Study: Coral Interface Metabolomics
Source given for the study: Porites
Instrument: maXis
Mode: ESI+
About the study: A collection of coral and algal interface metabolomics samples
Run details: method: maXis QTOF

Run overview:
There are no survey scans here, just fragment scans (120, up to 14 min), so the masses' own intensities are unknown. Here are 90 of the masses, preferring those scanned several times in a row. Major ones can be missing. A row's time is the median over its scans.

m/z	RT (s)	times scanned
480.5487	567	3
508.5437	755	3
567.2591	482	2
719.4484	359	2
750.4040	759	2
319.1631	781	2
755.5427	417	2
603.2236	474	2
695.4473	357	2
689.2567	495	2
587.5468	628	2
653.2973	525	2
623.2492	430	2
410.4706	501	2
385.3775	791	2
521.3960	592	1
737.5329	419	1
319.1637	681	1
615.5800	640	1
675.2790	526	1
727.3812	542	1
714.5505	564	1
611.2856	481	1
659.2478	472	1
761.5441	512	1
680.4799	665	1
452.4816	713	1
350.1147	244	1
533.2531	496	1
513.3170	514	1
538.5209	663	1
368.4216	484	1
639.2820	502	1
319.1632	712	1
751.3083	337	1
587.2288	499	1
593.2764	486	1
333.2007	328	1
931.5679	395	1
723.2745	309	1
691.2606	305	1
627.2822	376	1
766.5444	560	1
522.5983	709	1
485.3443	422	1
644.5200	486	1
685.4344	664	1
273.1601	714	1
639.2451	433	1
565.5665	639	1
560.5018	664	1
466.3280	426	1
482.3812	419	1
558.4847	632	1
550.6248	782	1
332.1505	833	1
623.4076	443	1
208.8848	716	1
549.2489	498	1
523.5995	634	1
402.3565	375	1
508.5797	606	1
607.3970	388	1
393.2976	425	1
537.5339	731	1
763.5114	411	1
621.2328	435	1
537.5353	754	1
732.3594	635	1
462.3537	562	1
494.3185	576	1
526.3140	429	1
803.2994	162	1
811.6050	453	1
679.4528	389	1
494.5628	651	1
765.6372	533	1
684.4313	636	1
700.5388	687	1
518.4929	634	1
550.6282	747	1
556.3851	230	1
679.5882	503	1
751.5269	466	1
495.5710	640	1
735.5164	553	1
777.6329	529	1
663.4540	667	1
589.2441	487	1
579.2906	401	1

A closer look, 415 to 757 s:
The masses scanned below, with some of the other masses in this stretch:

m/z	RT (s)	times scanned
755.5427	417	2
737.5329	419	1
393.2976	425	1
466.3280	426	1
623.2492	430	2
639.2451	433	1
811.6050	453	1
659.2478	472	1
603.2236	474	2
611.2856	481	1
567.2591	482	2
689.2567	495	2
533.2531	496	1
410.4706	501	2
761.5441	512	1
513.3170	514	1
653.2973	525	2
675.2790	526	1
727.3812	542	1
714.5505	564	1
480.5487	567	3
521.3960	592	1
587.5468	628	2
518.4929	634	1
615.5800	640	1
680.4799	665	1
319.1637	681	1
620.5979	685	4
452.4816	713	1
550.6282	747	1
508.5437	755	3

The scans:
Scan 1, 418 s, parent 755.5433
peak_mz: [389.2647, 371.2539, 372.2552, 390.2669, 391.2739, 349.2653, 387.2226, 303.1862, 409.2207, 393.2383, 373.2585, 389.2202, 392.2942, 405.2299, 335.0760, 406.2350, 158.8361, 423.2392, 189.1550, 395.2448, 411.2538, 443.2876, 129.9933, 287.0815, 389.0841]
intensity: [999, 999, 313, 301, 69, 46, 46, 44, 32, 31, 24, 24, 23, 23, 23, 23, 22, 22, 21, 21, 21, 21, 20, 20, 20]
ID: Ion formula probably C44H76NaO8+. Confidence 0.51.

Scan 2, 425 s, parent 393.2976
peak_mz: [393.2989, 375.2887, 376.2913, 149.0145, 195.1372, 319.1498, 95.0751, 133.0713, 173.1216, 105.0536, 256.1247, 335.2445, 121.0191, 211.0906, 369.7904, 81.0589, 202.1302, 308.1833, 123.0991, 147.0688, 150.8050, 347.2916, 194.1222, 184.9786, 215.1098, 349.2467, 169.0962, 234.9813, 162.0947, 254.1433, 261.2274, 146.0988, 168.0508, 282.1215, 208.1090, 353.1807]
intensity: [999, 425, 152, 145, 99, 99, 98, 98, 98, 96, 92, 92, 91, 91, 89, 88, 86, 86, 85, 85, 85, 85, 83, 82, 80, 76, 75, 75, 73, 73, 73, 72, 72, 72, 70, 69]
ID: Precursor loses H2O to 375.2887, CH2O2 to 347.2916. Formula: undetermined. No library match.

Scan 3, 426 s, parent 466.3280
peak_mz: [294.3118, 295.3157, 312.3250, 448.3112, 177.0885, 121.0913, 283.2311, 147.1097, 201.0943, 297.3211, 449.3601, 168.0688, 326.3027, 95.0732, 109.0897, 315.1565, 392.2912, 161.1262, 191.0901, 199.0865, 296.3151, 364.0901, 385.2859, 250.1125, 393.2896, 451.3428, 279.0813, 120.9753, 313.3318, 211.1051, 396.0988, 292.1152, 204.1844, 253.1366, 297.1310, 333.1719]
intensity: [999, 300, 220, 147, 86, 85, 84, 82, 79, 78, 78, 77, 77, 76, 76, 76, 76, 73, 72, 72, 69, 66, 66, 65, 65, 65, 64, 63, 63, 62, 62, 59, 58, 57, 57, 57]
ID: Composition C23H49NO6P+; not identified further.

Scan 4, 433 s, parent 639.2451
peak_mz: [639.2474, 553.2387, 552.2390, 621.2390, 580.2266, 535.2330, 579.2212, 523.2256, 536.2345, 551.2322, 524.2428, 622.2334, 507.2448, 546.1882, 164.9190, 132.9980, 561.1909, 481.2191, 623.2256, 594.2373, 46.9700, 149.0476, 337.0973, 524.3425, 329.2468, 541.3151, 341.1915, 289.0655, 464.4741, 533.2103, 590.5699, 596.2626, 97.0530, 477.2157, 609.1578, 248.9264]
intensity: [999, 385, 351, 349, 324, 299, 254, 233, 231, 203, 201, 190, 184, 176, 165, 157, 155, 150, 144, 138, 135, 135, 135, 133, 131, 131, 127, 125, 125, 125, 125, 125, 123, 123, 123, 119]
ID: Ion formula probably C35H35N4O8+. The call may need more than this one scan.

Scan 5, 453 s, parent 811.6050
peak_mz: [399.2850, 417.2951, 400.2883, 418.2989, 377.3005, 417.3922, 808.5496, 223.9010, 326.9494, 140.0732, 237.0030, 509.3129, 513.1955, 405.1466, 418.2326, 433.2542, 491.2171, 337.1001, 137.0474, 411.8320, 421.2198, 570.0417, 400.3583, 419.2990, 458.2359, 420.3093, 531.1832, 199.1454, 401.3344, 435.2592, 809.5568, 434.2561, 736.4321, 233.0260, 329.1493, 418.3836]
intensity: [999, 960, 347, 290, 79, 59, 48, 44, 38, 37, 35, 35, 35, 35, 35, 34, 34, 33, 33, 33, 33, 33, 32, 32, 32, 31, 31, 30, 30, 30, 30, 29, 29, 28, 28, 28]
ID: Assigned product ions: 417.3922 C25H53O4+, 399.2850 C24H40NaO3+. Composition C48H84NaO8+; not identified further.

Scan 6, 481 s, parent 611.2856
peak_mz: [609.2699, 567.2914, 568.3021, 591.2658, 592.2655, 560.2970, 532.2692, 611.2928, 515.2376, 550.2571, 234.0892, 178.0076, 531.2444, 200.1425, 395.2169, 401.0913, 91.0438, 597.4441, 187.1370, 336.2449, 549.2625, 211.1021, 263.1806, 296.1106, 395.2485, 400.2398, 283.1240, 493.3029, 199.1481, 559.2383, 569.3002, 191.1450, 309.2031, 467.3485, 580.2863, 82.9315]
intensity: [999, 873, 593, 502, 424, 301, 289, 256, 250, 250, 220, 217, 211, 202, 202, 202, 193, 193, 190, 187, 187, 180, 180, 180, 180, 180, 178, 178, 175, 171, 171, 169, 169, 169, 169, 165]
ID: Composition C35H39N4O6+; not identified further. This scan alone may not settle the call.

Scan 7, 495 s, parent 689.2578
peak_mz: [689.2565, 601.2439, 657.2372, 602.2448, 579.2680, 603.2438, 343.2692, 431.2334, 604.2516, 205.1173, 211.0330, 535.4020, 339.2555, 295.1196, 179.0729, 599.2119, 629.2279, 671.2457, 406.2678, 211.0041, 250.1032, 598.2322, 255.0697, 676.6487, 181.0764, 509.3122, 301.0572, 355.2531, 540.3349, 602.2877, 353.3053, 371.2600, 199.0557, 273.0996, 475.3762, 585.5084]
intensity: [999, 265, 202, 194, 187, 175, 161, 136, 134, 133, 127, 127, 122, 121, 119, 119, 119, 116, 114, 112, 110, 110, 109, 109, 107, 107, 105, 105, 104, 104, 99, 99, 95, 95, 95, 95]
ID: Precursor loses H2O to 671.2457. Ion formula probably C37H38N4NaO8+. This ion alone may not settle the call. Confidence 0.73.

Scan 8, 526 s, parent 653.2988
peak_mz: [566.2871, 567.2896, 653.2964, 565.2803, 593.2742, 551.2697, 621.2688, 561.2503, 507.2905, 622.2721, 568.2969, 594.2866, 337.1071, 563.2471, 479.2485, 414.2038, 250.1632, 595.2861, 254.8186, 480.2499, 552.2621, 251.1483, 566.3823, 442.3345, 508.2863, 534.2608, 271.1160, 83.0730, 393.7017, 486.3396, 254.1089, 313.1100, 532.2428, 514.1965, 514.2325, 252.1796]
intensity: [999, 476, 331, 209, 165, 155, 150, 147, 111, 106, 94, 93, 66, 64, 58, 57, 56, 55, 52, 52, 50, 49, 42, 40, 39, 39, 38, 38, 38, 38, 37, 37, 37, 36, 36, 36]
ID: Ion C37H41N4O7+, likely [M+H]+ of C37H40N4O7; structure open.

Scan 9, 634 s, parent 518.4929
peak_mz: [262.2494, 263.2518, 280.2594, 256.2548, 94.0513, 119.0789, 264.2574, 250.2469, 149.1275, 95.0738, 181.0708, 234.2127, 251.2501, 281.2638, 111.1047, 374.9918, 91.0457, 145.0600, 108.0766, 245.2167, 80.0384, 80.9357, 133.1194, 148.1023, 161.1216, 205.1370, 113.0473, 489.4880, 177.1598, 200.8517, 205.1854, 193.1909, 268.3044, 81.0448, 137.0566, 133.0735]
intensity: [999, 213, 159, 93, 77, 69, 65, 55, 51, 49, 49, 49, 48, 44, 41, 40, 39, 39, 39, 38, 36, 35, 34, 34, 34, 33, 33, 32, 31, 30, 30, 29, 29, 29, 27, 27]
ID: Composition C34H64NO2+; not identified further. Some main peaks are unassigned, so the spectrum may be mixed.

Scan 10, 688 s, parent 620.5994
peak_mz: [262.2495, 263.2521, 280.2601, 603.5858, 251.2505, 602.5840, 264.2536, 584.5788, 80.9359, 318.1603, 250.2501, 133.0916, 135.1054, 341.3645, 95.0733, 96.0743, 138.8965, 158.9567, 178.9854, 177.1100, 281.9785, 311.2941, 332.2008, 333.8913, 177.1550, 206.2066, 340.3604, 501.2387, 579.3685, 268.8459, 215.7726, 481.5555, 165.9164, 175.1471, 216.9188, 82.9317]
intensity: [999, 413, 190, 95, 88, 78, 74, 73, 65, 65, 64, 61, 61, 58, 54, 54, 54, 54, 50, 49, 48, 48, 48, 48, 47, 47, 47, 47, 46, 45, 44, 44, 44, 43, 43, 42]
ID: Assigned ions: 602.5840 C40H76NO2+, 584.5788 C40H74NO+, 311.2941 C20H39O2+. Ion formula probably C40H78NO3+. Some main peaks are unassigned, so the spectrum may be mixed.

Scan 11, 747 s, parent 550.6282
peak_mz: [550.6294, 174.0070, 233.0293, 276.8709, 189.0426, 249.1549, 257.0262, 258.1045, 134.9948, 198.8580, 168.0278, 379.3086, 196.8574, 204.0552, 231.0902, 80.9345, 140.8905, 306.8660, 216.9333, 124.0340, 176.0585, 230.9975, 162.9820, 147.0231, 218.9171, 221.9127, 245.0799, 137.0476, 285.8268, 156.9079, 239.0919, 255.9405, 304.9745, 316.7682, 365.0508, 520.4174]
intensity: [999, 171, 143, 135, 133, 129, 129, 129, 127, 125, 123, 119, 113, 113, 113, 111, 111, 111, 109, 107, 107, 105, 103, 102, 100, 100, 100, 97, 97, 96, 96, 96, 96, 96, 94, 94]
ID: Ion formula probably C38H80N+. Some main peaks are unassigned, so the spectrum may be mixed.

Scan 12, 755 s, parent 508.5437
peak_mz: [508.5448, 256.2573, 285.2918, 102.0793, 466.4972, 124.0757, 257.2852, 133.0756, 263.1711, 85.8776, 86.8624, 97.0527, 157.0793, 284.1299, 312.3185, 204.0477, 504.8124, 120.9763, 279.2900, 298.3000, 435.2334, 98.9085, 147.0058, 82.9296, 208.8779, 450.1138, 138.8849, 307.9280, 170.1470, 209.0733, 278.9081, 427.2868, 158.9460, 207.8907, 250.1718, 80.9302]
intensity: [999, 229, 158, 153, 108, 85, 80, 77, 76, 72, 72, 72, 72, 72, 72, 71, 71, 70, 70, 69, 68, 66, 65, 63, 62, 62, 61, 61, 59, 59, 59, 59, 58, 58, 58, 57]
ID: Precursor loses C3H6 to 466.4972. Fragments with one fitting formula: 133.0756 C8H9N2+, 124.0757 C7H10NO+. Formula: undetermined. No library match.

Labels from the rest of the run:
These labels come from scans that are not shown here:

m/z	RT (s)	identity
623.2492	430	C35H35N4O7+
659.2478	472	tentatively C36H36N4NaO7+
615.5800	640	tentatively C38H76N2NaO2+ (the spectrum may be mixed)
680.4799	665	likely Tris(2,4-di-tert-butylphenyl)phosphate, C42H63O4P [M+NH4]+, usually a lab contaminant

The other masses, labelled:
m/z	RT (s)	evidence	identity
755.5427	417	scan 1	tentatively C44H76NaO8+
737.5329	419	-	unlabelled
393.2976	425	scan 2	unlabelled
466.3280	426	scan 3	probably C23H49NO6P+
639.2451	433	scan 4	tentatively C35H35N4O8+
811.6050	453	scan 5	probably C48H84NaO8+
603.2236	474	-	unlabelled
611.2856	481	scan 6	probably C35H39N4O6+
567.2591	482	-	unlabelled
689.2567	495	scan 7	tentatively C37H38N4NaO8+
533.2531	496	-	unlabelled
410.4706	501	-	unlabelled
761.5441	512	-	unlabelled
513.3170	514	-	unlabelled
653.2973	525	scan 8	probably C37H40N4O7 [M+H]+
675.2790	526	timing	probably [M+Na]+ of the molecule that gives 653.2973 (C37H40N4O7)
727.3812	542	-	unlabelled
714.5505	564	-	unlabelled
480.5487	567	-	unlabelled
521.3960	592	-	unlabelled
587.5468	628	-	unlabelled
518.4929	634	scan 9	probably C34H64NO2+ (the spectrum may be mixed)
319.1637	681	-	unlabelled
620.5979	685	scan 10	tentatively C40H78NO3+ (the spectrum may be mixed)
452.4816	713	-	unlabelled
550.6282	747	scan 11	tentatively C38H80N+ (the spectrum may be mixed)
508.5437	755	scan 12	unlabelled

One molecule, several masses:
- At 525 s, 2 masses probably come from one molecule, C37H40N4O7: 653.2973 [M+H]+ and 675.2790 [M+Na]+.